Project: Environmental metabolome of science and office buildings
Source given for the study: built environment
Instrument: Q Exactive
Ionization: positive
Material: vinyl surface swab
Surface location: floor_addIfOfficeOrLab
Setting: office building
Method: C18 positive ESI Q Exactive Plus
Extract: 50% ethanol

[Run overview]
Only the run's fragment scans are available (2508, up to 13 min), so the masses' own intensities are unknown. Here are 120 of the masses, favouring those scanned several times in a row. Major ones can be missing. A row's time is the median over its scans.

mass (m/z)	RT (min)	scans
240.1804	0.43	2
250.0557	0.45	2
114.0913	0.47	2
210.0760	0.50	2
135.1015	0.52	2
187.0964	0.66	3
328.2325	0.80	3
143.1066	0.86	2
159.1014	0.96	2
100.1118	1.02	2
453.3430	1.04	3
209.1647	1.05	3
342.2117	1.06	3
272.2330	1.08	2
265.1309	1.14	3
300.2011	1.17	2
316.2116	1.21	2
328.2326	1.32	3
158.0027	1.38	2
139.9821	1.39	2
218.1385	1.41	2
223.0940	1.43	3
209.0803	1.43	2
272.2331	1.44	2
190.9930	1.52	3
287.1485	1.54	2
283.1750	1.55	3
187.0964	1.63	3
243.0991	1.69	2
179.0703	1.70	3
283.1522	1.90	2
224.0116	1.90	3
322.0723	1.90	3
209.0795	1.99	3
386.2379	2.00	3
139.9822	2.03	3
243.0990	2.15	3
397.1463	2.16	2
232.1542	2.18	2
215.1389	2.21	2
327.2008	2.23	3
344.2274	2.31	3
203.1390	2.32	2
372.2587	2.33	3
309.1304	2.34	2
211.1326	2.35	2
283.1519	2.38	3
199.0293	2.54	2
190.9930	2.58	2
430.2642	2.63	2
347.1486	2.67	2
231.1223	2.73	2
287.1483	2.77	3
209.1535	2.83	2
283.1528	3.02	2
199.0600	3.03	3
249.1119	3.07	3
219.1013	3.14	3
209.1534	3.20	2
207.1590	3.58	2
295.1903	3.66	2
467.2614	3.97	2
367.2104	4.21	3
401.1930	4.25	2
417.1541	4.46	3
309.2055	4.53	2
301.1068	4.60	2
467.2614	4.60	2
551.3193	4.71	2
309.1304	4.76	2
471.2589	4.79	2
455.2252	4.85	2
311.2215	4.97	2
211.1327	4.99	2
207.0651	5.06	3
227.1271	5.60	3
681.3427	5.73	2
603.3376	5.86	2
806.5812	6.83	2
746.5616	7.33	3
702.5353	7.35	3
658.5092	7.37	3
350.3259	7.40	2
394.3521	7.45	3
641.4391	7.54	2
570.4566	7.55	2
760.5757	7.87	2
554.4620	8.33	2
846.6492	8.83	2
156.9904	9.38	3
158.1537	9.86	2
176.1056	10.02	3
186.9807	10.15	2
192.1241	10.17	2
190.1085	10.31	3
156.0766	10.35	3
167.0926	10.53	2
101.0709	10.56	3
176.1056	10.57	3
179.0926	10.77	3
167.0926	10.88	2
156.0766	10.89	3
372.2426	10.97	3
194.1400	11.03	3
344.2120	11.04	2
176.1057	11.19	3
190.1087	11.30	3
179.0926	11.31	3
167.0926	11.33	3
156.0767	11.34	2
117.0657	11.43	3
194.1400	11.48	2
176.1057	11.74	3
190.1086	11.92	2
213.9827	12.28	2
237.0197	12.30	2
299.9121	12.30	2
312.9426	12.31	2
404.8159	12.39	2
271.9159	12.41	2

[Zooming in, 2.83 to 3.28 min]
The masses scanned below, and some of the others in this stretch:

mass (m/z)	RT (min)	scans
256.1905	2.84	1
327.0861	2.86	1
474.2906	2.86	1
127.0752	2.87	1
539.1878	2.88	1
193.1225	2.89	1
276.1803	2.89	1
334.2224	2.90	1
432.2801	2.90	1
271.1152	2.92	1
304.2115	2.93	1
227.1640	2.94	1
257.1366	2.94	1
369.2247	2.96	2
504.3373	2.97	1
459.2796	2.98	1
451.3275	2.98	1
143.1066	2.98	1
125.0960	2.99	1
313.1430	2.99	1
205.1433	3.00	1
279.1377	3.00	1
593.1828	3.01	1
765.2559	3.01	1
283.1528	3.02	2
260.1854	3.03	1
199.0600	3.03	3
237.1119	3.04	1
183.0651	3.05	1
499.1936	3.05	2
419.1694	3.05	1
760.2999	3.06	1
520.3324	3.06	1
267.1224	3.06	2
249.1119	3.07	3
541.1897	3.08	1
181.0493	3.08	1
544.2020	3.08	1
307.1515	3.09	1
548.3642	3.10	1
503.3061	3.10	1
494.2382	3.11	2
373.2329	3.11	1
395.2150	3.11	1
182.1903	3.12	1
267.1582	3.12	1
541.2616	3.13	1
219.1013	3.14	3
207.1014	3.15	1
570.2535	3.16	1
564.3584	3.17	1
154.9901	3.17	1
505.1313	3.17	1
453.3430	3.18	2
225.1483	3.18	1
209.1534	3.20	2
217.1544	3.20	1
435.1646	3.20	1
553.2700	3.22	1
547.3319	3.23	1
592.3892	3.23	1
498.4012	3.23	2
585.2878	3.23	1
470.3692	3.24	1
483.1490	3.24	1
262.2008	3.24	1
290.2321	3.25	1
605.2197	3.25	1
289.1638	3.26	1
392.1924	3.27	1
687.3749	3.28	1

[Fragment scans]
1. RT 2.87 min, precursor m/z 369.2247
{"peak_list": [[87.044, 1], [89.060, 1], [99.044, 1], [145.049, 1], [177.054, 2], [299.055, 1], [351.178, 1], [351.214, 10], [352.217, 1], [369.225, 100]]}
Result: Likely formula C18H34O6 ([M+Na]+, ion C18H34NaO6+).
Ranked candidates for C18H34O6 [M+Na]+: Phloionic acid, O=C(O)CCCCCCCC(O)C(O)CCCCCCCC(=O)O: 14%; 13-(2,3-dihydroxycyclopentyl)-6,7-dihydroxytridecanoic acid, O=C(O)CCCCC(O)C(O)CCCCCCC1CCC(O)C1O: 3%; not listed: 83%
Assigned peaks: 369.225: C18H34NaO6+ precursor; 351.214: C18H32NaO5+ (H2O lost); 145.049: C6H9O4+; 99.044: C5H7O2+; 89.060: C4H9O2+; 87.044: C4H7O2+

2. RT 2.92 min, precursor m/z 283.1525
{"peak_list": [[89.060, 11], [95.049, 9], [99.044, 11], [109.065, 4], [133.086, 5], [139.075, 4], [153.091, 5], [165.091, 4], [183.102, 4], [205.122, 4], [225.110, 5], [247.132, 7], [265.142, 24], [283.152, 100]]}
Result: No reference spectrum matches. Formula: undetermined. Neutral losses: H2O to 265.142, 2 H2O to 247.132. Fragments with one fitting formula: 139.075 C8H11O2+, 133.086 C6H13O3+, 109.065 C7H9O+, 99.044 C5H7O2+, 95.049 C6H7O+, 89.060 C4H9O2+.

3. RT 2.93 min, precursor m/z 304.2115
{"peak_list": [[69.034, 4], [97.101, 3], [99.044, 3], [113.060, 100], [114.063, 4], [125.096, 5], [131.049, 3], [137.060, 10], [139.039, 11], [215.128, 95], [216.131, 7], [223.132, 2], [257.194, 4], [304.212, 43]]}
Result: Likely formula C15H30NO5 ([M]+, ion C15H30NO5+). A better scan would help confirm this.
Ranked candidates for C15H30NO5 [M]+: C[N+](C)(CCO)CCOC(=O)CCCCCCCC(=O)O (in silico): 13%; not listed: 87%
Assigned peaks: 304.212: C15H30NO5+ precursor; 215.128: C11H19O4+ (C4H11NO lost); 139.039: C7H7O3+; 137.060: C8H9O2+; 125.096: C8H13O+; 113.060: C6H9O2+

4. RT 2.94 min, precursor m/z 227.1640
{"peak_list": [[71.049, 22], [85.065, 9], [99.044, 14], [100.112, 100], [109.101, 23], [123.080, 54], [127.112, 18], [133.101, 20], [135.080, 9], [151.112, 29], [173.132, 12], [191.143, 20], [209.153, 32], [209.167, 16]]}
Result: Likely formula C13H22O3 ([M+H]+, ion C13H23O3+).
Ranked candidates for C13H22O3 [M+H]+: 6,6-dimethyl-2,5,10-undecanetrione, CC(=O)CCCC(C)(C)C(=O)CCC(C)=O: 16%; not listed: 84%
Assigned peaks: 209.153: C13H21O2+ (H2O lost); 191.143: C13H19O+ (2 H2O lost); 173.132: C13H17+ (3 H2O lost); 151.112: C10H15O+ (C3H8O2 lost); 133.101: C10H13+; 127.112: C8H15O+; 123.080: C8H11O+; 109.101: C8H13+; 99.044: C5H7O2+; 85.065: C5H9O+; 71.049: C4H7O+

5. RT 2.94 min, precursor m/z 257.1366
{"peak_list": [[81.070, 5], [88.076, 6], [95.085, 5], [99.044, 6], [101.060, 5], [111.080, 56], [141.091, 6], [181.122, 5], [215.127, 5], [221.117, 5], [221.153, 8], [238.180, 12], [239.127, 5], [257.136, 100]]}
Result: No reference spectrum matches. Formula: undetermined. Fragments with one fitting formula: 141.091 C8H13O2+, 111.080 C7H11O+, 101.060 C5H9O2+, 99.044 C5H7O2+, 95.085 C7H11+, 88.076 C4H10NO+, 81.070 C6H9+.

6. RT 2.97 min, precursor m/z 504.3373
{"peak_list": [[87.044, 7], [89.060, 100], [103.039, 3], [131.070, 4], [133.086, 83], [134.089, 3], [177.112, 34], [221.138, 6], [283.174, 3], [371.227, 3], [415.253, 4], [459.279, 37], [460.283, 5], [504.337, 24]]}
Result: [M+NH4]+ of C22H46O11; best candidate, uncertain: CCOCCOCCOCCOCCOCCOCCOCCOCCOCCOCCO. Class: Organooxygen compounds.
Ranked candidates for C22H46O11 [M+NH4]+: CCOCCOCCOCCOCCOCCOCCOCCOCCOCCOCCO: 64%; OCCOCCOCCOCCOCCCCOCCOCCOCCOCCOCCO: 3%; not listed: 33%
Assigned peaks: 504.337: C22H50NO11+ precursor; 459.279: C20H43O11+ (C2H7N lost); 221.138: C10H21O5+; 177.112: C8H17O4+; 133.086: C6H13O3+; 89.060: C4H9O2+; 87.044: C4H7O2+

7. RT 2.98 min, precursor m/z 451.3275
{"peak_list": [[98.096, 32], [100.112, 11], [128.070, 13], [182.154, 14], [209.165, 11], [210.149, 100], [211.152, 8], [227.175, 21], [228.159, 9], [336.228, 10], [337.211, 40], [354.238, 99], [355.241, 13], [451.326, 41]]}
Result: Likely formula C24H42N4O4 ([M+H]+, ion C24H43N4O4+).
Ranked candidates for C24H42N4O4 [M+H]+: O=C1CCCCC(=O)NCCCCCCNC(=O)CCCCC(=O)NCCCCC=CN1 (in silico): 15%; not listed: 85%
Assigned peaks: 451.326: C24H43N4O4+ precursor; 354.238: C18H32N3O4+ (C6H11N lost); 337.211: C18H29N2O4+; 336.228: C18H30N3O3+; 228.159: C12H22NO3+; 227.175: C12H23N2O2+; 210.149: C12H20NO2+; 209.165: C12H21N2O+; 182.154: C11H20NO+; 128.070: C6H10NO2+; 100.112: C6H14N+; 98.096: C6H12N+

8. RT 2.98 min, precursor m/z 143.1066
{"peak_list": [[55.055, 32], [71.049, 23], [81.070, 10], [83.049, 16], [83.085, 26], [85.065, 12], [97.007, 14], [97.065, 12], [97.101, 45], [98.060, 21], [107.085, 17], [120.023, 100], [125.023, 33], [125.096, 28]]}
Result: Composition C8H15O2+; not identified further. May be an in-source fragment.
Assigned peaks: 125.096: C8H13O+ (H2O lost); 107.085: C8H11+ (2 H2O lost); 97.101: C7H13+ (CH2O2 lost); 97.065: C6H9O+ (C2H6O lost); 85.065: C5H9O+ (C3H6O lost); 83.085: C6H11+ (C2H4O2 lost); 83.049: C5H7O+ (C3H8O lost); 81.070: C6H9+ (C2H6O2 lost); 71.049: C4H7O+ (C4H8O lost); 55.055: C4H7+ (C4H8O2 lost)

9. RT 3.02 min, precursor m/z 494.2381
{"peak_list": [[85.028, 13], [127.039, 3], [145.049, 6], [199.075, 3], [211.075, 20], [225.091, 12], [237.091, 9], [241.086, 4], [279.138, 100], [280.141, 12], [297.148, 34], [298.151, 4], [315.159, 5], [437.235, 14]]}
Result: Likely formula C25H32O9 ([M+NH4]+, ion C25H36NO9+). Some main peaks are unassigned, so the spectrum may be mixed.

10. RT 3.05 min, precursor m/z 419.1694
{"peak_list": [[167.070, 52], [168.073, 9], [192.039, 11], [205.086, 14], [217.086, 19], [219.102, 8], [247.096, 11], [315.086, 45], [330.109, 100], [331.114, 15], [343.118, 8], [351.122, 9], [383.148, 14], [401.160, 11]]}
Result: Likely syringaresinol, COc1cc(C2OCC3C(c4cc(OC)c(O)c(OC)c4)OCC23)cc(OC)c1O or a close isomer (C22H26O8, [M+H]+).
Ranked candidates for C22H26O8 [M+H]+: syringaresinol, COc1cc(C2OCC3C(c4cc(OC)c(O)c(OC)c4)OCC23)cc(OC)c1O: 43%; not listed: 57%
Assigned peaks: 401.160: C22H25O7+ (H2O lost); 383.148: C22H23O6+ (2 H2O lost); 351.122: C21H19O5+; 343.118: C19H19O6+ (C3H8O2 lost); 330.109: C18H18O6+•; 315.086: C17H15O6+; 247.096: C14H15O4+; 219.102: C13H15O3+; 217.086: C13H13O3+; 205.086: C12H13O3+; 167.070: C9H11O3+

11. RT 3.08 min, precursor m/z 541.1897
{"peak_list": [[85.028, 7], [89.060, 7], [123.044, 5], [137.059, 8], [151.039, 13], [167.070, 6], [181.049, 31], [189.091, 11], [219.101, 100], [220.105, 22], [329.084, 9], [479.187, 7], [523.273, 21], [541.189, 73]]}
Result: Likely formula C23H34O13 ([M+Na]+, ion C23H34NaO13+).
Assigned peaks: 541.189: C23H34NaO13+ precursor; 479.187: C22H32NaO10+ (CH2O3 lost); 329.084: C12H18NaO9+; 219.101: C13H15O3+; 189.091: C12H13O2+; 181.049: C9H9O4+; 167.070: C9H11O3+; 151.039: C8H7O3+; 137.059: C8H9O2+; 123.044: C7H7O2+; 89.060: C4H9O2+; 85.028: C4H5O2+

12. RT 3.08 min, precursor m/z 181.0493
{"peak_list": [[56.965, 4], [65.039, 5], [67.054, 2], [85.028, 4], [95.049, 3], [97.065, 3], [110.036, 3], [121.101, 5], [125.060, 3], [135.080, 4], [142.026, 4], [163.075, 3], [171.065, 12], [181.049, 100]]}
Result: Composition C9H9O4+; not identified further.

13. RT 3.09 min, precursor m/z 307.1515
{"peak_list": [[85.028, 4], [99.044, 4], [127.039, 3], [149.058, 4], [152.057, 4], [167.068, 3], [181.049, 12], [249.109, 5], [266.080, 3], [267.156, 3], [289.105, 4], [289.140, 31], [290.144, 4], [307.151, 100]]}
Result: Best ion formula, uncertain: C15H24NaO5+.
Assigned peaks: 307.151: C15H24NaO5+ precursor; 289.140: C15H22NaO4+ (H2O lost); 249.109: C12H18NaO4+ (C3H6O lost); 181.049: C9H9O4+; 167.068: C7H12NaO3+; 149.058: C7H10NaO2+; 127.039: C6H7O3+; 99.044: C5H7O2+; 85.028: C4H5O2+

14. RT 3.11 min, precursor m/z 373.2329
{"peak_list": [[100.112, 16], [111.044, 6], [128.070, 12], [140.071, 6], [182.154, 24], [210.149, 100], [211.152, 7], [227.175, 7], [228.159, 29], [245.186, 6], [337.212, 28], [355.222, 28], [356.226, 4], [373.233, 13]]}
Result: Likely O=C(O)CCCCC(=O)NCCCCCCNC(=O)CCCCC(=O)O (C18H32N2O6, [M+H]+).
Ranked candidates for C18H32N2O6 [M+H]+: O=C(O)CCCCC(=O)NCCCCCCNC(=O)CCCCC(=O)O: 76%; not listed: 24%
Assigned peaks: 373.233: C18H33N2O6+ precursor; 355.222: C18H31N2O5+ (H2O lost); 337.212: C18H29N2O4+ (2 H2O lost); 245.186: C12H25N2O3+ (piece *NCCCCCCNC(=O)CCCCC(=O)O); 228.159: C12H22NO3+ (piece *CCCCCCNC(=O)CCCCC(=O)O); 227.175: C12H23N2O2+; 210.149: C12H20NO2+; 182.154: C11H20NO+; 140.071: C7H10NO2+; 128.070: C6H10NO2+; 111.044: C6H7O2+; 100.112: C6H14N+

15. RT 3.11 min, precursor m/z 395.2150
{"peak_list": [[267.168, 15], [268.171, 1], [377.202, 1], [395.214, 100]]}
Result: Elutes with scan 14, and the two masses fit one molecule, C18H32N2O6, as [M+H]+ there and [M+Na]+ here. So this ion is probably C18H32N2NaO6+.
Ranked candidates for C18H32N2O6 [M+Na]+: O=C(O)CCCCC(=O)NCCCCCCNC(=O)CCCCC(=O)O: 20%; not listed: 80%
Assigned peaks: 395.214: C18H32N2NaO6+ precursor; 267.168: C12H24N2NaO3+

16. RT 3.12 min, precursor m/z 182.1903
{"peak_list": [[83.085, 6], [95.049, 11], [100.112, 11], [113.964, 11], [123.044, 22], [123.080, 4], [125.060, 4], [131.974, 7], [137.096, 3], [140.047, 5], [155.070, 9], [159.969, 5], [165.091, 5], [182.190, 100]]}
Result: Best ion formula, uncertain: C12H24N+.

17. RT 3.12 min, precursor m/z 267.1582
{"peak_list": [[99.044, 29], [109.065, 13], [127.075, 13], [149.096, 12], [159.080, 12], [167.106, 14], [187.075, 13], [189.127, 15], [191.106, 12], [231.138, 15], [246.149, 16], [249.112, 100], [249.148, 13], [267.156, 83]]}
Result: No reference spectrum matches. Formula: undetermined. Neutral losses: H2O to 249.148, 2 H2O to 231.138. Fragments with one fitting formula: 167.106 C10H15O2+, 149.096 C10H13O+, 127.075 C7H11O2+, 109.065 C7H9O+, 99.044 C5H7O2+.

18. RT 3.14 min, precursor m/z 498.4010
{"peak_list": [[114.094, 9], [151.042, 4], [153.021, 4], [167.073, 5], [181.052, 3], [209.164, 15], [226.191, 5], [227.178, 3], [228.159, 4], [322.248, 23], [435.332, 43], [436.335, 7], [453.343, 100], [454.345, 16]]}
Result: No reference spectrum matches. Formula: undetermined. Neutral losses: C2H7N to 453.343.

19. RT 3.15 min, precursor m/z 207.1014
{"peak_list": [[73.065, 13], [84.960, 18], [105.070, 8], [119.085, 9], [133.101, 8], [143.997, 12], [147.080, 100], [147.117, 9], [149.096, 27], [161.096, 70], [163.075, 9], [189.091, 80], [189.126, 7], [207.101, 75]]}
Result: Composition C12H15O3+; not identified further.
Assigned peaks: 207.101: C12H15O3+ precursor; 189.091: C12H13O2+ (H2O lost); 163.075: C10H11O2+ (C2H4O lost); 161.096: C11H13O+ (CH2O2 lost); 149.096: C10H13O+ (C2H2O2 lost); 147.080: C10H11O+ (C2H4O2 lost); 133.101: C10H13+ (C2H2O3 lost); 119.085: C9H11+ (C3H4O3 lost); 105.070: C8H9+; 73.065: C4H9O+

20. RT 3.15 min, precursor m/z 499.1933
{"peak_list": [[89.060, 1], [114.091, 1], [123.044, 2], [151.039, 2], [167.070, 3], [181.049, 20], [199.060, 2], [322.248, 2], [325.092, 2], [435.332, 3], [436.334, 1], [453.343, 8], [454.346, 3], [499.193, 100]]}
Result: Appears at about the same time as scan 9, and the two masses fit one molecule, C25H32O9, as [M+NH4]+ there and [M+Na]+ here. That would make the ion C25H32NaO9+.
Assigned peaks: 499.193: C25H32NaO9+ precursor; 325.092: C15H17O8+; 199.060: C9H11O5+; 181.049: C9H9O4+; 167.070: C9H11O3+; 151.039: C8H7O3+; 123.044: C7H7O2+; 89.060: C4H9O2+

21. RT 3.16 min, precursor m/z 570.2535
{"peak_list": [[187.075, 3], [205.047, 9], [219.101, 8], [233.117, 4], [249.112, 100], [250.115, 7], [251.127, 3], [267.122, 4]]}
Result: Likely formula C27H36O12 ([M+NH4]+, ion C27H40NO12+). Class: Lignan glycosides.
Assigned peaks: 267.122: C14H19O5+; 249.112: C14H17O4+; 219.101: C13H15O3+

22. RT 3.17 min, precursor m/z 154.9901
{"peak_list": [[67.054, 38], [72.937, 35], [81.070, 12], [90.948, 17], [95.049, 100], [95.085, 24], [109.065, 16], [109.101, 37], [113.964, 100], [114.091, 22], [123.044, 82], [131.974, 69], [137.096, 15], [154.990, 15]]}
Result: Likely iron adduct ion: FeC4H7N2O+. A better scan would help confirm this.

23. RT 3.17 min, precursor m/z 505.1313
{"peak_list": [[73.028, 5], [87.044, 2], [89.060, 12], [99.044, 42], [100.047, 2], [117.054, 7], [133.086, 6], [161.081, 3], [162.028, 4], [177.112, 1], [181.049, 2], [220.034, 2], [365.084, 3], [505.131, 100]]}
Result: Tentatively 4-Hydroxy-2-methoxyphenol 1-O-(6-O-syringoyl)glucoside, COc1cc(O)ccc1OC1OC(COC(=O)c2cc(OC)c(O)c(OC)c2)C(O)C(O)C1O or a related isomer (C22H26O12, [M+Na]+).
Ranked candidates for C22H26O12 [M+Na]+: 4-Hydroxy-2-methoxyphenol 1-O-(6-O-syringoyl)glucoside, COc1cc(O)ccc1OC1OC(COC(=O)c2cc(OC)c(O)c(OC)c2)C(O)C(O)C1O: 13%; COc1cc(OC2OC(COC(=O)c3cc(OC)c(O)c(OC)c3)C(O)C(O)C2O)ccc1O: 6%; not listed: 81%
Assigned peaks: 505.131: C22H26NaO12+ precursor; 365.084: C15H18NaO9+; 181.049: C9H9O4+; 162.028: C7H7NaO3+•; 161.081: C7H13O4+; 133.086: C6H13O3+; 117.054: C5H9O3+; 99.044: C5H7O2+; 89.060: C4H9O2+; 73.028: C3H5O2+

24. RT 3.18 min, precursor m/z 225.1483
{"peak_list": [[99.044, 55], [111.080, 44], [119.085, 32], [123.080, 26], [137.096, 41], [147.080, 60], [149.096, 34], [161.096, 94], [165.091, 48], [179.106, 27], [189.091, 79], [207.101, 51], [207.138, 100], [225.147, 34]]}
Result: Likely formula C13H20O3 ([M+H]+, ion C13H21O3+).
Assigned peaks: 225.147: C13H21O3+ precursor; 207.138: C13H19O2+ (H2O lost); 179.106: C11H15O2+ (C2H6O lost); 165.091: C10H13O2+ (C3H8O lost); 161.096: C11H13O+; 149.096: C10H13O+ (C3H8O2 lost); 147.080: C10H11O+; 137.096: C9H13O+ (C4H8O2 lost); 123.080: C8H11O+; 119.085: C9H11+; 111.080: C7H11O+; 99.044: C5H7O2+

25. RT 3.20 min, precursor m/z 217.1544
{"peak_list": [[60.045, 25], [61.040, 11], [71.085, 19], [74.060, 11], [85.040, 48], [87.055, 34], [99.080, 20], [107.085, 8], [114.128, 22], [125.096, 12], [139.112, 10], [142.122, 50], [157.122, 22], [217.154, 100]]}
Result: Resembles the [M+NH4]+ spectrum of prima-1 (O=C1C2CCN(CC2)C1(CO)CO, m/z 203.1390); the precursor differs by +CH2. So [M+NH4]+ of C10H17NO3. Reads as one more CH2 (methylated form or homolog). The formula is firmer than the structure.
Assigned peaks: 217.154: C10H21N2O3+ precursor; 157.122: C9H17O2+ (CH4N2O lost); 142.122: C8H16NO+ (C2H5NO2 lost); 139.112: C9H15O+ (CH6N2O2 lost); 125.096: C8H13O+ (C2H8N2O2 lost); 114.128: C7H16N+; 107.085: C8H11+; 99.080: C6H11O+; 87.055: C3H7N2O+; 85.040: C3H5N2O+; 74.060: C3H8NO+; 71.085: C5H11+; 60.045: C2H6NO+

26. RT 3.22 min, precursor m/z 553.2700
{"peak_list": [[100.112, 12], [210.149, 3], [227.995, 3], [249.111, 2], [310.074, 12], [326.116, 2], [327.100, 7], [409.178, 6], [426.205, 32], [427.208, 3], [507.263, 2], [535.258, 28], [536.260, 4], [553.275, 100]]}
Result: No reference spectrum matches. Formula: undetermined. Fragments with one fitting formula: 100.112 C6H14N+.

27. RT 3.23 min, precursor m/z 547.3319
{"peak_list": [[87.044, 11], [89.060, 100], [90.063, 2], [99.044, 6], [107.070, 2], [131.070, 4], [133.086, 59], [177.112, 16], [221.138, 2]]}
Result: Likely dodecaethylene glycol, OCCOCCOCCOCCOCCOCCOCCOCCOCCOCCOCCOCCO (C24H50O13, [M+H]+).
Ranked candidates for C24H50O13 [M+H]+: dodecaethylene glycol, OCCOCCOCCOCCOCCOCCOCCOCCOCCOCCOCCOCCO: 84%; not listed: 16%
Assigned peaks: 177.112: C8H17O4+ (piece *CCOCCOCCOCCO); 133.086: C6H13O3+ (piece *CCOCCOCCO); 99.044: C5H7O2+; 89.060: C4H9O2+ (piece *CCOCCO); 87.044: C4H7O2+

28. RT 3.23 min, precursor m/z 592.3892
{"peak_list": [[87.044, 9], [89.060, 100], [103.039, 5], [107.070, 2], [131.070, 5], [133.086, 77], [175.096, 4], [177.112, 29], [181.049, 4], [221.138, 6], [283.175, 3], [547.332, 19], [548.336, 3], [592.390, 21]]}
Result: Likely formula C26H54O13 ([M+NH4]+, ion C26H58NO13+).
Ranked candidates for C26H54O13 [M+NH4]+: CCOCCOCCOCCOCCOCCOCCOCCOCCOCCOCCOCCOCCO: 43%; OCCOCCOCCOCCOCCOCCCCOCCOCCOCCOCCOCCOCCO: 5%; not listed: 52%
Assigned peaks: 592.390: C26H58NO13+ precursor; 547.332: C24H51O13+ (C2H7N lost); 221.138: C10H21O5+; 177.112: C8H17O4+; 133.086: C6H13O3+; 131.070: C6H11O3+; 103.039: C4H7O3+; 89.060: C4H9O2+; 87.044: C4H7O2+

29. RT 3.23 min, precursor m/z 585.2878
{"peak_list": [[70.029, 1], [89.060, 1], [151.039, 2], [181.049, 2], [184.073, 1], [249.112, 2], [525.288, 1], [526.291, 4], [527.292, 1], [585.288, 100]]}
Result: Comes out with scan 27, and the two masses fit one molecule, C24H50O13, as [M+H]+ there and [M+K]+ here. The ion is then C24H50KO13+.
Assigned peaks: 585.288: C24H50KO13+ precursor; 249.112: C14H17O4+; 181.049: C9H9O4+; 151.039: C8H7O3+; 89.060: C4H9O2+

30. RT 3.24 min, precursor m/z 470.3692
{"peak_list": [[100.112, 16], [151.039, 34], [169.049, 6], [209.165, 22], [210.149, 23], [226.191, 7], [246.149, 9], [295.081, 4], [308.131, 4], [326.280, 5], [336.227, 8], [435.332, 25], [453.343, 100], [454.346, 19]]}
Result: [M+NH4]+ of C24H44N4O4; best candidate, uncertain: O=C1CCCCC(=O)NCCCCCCNC(=O)CCCCC(=O)NCCCCCCN1. Class: Lactams.
Ranked candidates for C24H44N4O4 [M+NH4]+: O=C1CCCCC(=O)NCCCCCCNC(=O)CCCCC(=O)NCCCCCCN1: 63%; not listed: 37%
Assigned peaks: 453.343: C24H45N4O4+ (NH3 lost); 435.332: C24H43N4O3+ (H2O + NH3 lost); 326.280: C18H36N3O2+; 246.149: C15H20NO2+; 226.191: C12H24N3O+; 210.149: C12H20NO2+; 209.165: C12H21N2O+; 169.049: C8H9O4+; 151.039: C8H7O3+; 100.112: C6H14N+

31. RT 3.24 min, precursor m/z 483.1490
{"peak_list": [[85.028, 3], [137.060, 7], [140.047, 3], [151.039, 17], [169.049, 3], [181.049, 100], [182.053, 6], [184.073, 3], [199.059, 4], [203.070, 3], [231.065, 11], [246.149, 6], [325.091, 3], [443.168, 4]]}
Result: Elutes with scan 23, and the two masses fit one molecule, C22H26O12, as [M+Na]+ there and [M+H]+ here. Without that clue: Tentatively COc1cc(OC2OC(COC(=O)c3cc(OC)c(O)c(OC)c3)C(O)C(O)C2O)ccc1O or a related isomer (C22H26O12, [M+H]+).
Ranked candidates for C22H26O12 [M+H]+: COc1cc(OC2OC(COC(=O)c3cc(OC)c(O)c(OC)c3)C(O)C(O)C2O)ccc1O: 16%; 4-Hydroxy-2-methoxyphenol 1-O-(6-O-syringoyl)glucoside, COc1cc(O)ccc1OC1OC(COC(=O)c2cc(OC)c(O)c(OC)c2)C(O)C(O)C1O: 4%; not listed: 80%
Assigned peaks: 231.065: C13H11O4+; 181.049: C9H9O4+; 151.039: C8H7O3+; 137.060: C8H9O2+

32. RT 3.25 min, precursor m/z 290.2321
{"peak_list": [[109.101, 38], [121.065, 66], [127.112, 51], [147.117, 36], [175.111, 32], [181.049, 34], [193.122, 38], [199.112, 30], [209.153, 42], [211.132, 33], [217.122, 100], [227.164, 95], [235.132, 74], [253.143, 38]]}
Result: Likely formula C15H28O4 ([M+NH4]+, ion C15H32NO4+).
Assigned peaks: 227.164: C13H23O3+; 209.153: C13H21O2+; 147.117: C11H15+; 127.112: C8H15O+; 121.065: C8H9O+; 109.101: C8H13+

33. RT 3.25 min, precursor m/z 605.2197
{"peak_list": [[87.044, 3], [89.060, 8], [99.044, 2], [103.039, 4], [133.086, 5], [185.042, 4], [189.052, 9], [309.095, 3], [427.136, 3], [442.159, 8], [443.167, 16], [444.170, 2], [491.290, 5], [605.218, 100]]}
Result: Tentatively Tortoside B (Manglieside E), COc1cc(C2OCC(Cc3cc(OC)c(OC4OC(CO)C(O)C(O)C4O)c(OC)c3)C2CO)cc(OC)c1O or a related isomer (C28H38O13, [M+Na]+).
Ranked candidates for C28H38O13 [M+Na]+: Tortoside B (Manglieside E), COc1cc(C2OCC(Cc3cc(OC)c(OC4OC(CO)C(O)C(O)C4O)c(OC)c3)C2CO)cc(OC)c1O: 16%; 5,5'-Dimethoxylariciresinol 4-O-glucoside, COc1cc(CC2COC(c3cc(OC)c(OC4OC(CO)C(O)C(O)C4O)c(OC)c3)C2CO)cc(OC)c1O: 13%; COc1cc(C2CC(CO)C(Cc3cc(OC)c(OC4OC(CO)C(O)C(O)C4O)c(OC)c3)O2)cc(OC)c1O: 5%; not listed: 66%
Assigned peaks: 605.218: C28H38NaO13+ precursor; 443.167: C22H28NaO8+; 442.159: C22H27NaO8+•; 427.136: C21H24NaO8+; 309.095: C13H18NaO7+; 189.052: C9H10NaO3+; 185.042: C6H10NaO5+; 133.086: C6H13O3+; 103.039: C4H7O3+; 99.044: C5H7O2+; 89.060: C4H9O2+; 87.044: C4H7O2+

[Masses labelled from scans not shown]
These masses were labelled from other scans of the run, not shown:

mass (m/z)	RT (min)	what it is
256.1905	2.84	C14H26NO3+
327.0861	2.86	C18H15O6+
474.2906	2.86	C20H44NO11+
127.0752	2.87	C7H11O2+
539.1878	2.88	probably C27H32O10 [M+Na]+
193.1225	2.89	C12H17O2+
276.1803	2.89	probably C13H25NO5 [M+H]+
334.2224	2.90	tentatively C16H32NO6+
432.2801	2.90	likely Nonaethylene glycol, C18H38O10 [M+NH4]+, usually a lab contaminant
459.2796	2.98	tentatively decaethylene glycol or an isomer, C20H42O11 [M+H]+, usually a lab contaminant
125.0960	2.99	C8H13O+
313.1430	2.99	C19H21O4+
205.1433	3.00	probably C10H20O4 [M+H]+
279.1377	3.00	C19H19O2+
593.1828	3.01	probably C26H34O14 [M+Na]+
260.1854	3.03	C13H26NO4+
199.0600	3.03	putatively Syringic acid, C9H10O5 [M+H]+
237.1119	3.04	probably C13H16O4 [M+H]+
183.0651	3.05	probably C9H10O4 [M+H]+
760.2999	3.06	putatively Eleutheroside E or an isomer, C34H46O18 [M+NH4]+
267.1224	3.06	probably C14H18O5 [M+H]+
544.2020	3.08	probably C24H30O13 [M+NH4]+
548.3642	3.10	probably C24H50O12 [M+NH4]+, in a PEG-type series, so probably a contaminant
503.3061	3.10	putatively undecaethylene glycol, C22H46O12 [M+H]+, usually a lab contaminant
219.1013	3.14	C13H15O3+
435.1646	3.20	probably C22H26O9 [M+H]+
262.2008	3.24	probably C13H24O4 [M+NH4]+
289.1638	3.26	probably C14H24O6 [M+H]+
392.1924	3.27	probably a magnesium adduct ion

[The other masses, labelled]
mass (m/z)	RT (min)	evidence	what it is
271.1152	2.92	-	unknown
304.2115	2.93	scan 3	probably C15H30NO5 [M]+
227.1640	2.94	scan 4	probably C13H22O3 [M+H]+
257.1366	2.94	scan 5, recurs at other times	unknown (perhaps background, or a peak's tail)
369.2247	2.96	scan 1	probably C18H34O6 [M+Na]+
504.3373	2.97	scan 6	tentatively CCOCCOCCOCCOCCOCCOCCOCCOCCOCCOCCO, C22H46O11 [M+NH4]+, usually a lab contaminant
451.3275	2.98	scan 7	probably C24H42N4O4 [M+H]+
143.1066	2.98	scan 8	C8H15O2+
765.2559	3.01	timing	probably [M+Na]+ of the molecule that gives 760.2999 (putatively Eleutheroside E or an isomer)
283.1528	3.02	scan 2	unknown
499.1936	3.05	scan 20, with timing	probably [M+Na]+ of the molecule that gives 494.2382 (C25H32O9)
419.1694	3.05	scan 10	likely syringaresinol or an isomer, C22H26O8 [M+H]+
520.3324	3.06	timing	probably [M+NH4]+ of the molecule that gives 503.3061 (putatively undecaethylene glycol), usually a lab contaminant
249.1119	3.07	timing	probably [M+H-H2O]+ of the molecule that gives 267.1224 (C14H18O5)
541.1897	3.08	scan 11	probably C23H34O13 [M+Na]+
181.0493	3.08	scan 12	probably C9H9O4+
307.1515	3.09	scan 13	tentatively C15H24NaO5+
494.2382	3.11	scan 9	probably C25H32O9 [M+NH4]+ (the spectrum may be mixed)
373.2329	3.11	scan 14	likely O=C(O)CCCCC(=O)NCCCCCCNC(=O)CCCCC(=O)O, C18H32N2O6 [M+H]+, usually a lab contaminant
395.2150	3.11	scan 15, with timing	probably [M+Na]+ of the molecule that gives 373.2329 (likely O=C(O)CCCCC(=O)NCCCCCCNC(=O)CCCCC(=O)O), usually a lab contaminant
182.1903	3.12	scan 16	tentatively C12H24N+
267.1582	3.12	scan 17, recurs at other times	unknown (perhaps background, or a peak's tail)
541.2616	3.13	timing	probably [M+K]+ of the molecule that gives 503.3061 (putatively undecaethylene glycol), usually a lab contaminant
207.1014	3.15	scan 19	C12H15O3+
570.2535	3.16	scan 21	probably C27H36O12 [M+NH4]+
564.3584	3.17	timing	probably [M+NH4]+ of the molecule that gives 547.3319 (likely dodecaethylene glycol), usually a lab contaminant
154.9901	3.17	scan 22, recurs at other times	probably an iron adduct ion (perhaps background, or a peak's tail)
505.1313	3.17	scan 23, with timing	tentatively 4-Hydroxy-2-methoxyphenol 1-O-(6-O-syringoyl)glucoside or an isomer, C22H26O12 [M+Na]+, though it may just be [M+Na]+ of the molecule that gives 483.1490 (C22H26O12)
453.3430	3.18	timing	probably [M+H]+ of the molecule that gives 470.3692 (tentatively O=C1CCCCC(=O)NCCCCCCNC(=O)CCCCC(=O)NCCCCCCN1), usually a lab contaminant
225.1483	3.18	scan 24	probably C13H20O3 [M+H]+
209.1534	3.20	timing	probably [M+H-2H2O]+ of the molecule that gives 262.2008 (C13H24O4)
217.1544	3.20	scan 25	probably C10H17NO3 [M+NH4]+
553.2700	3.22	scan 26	unknown
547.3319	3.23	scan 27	likely dodecaethylene glycol, C24H50O13 [M+H]+, usually a lab contaminant
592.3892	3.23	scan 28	probably C26H54O13 [M+NH4]+, in a PEG-type series, so probably a contaminant
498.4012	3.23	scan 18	unknown
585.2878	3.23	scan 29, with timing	probably [M+K]+ of the molecule that gives 547.3319 (likely dodecaethylene glycol), usually a lab contaminant
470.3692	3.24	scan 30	tentatively O=C1CCCCC(=O)NCCCCCCNC(=O)CCCCC(=O)NCCCCCCN1, C24H44N4O4 [M+NH4]+, usually a lab contaminant
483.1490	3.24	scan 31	tentatively COc1cc(OC2OC(COC(=O)c3cc(OC)c(O)c(OC)c3)C(O)C(O)C2O)ccc1O or an isomer, C22H26O12 [M+H]+
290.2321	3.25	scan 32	probably C15H28O4 [M+NH4]+
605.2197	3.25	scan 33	tentatively Tortoside B (Manglieside E) or an isomer, C28H38O13 [M+Na]+
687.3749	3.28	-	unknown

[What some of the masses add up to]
- At 3.06 min, 2 masses probably come from one molecule, putatively Eleutheroside E or an isomer (C34H46O18): 760.2999 [M+NH4]+ and 765.2559 [M+Na]+.
- At 3.06 min, 2 masses probably come from one molecule, C14H18O5: 267.1224 [M+H]+ and 249.1119 [M+H-H2O]+.
- At 3.10 min, 3 masses probably come from one molecule, putatively undecaethylene glycol (C22H46O12), usually a lab contaminant: 503.3061 [M+H]+, 520.3324 [M+NH4]+ and 541.2616 [M+K]+.
- At 3.11 min, 2 masses probably come from one molecule, C25H32O9: 494.2382 [M+NH4]+ and 499.1936 [M+Na]+.
- At 3.11 min, 2 masses probably come from one molecule, likely O=C(O)CCCCC(=O)NCCCCCCNC(=O)CCCCC(=O)O (C18H32N2O6), usually a lab contaminant: 373.2329 [M+H]+ and 395.2150 [M+Na]+.
- At 3.23 min, 3 masses probably come from one molecule, likely dodecaethylene glycol (C24H50O13), usually a lab contaminant: 547.3319 [M+H]+, 564.3584 [M+NH4]+ and 585.2878 [M+K]+.
- At 3.24 min, 2 masses probably come from one molecule, tentatively O=C1CCCCC(=O)NCCCCCCNC(=O)CCCCC(=O)NCCCCCCN1 (C24H44N4O4), usually a lab contaminant: 470.3692 [M+NH4]+ and 453.3430 [M+H]+.
- At 3.24 min, 2 masses probably come from one molecule, C13H24O4: 262.2008 [M+NH4]+ and 209.1534 [M+H-2H2O]+.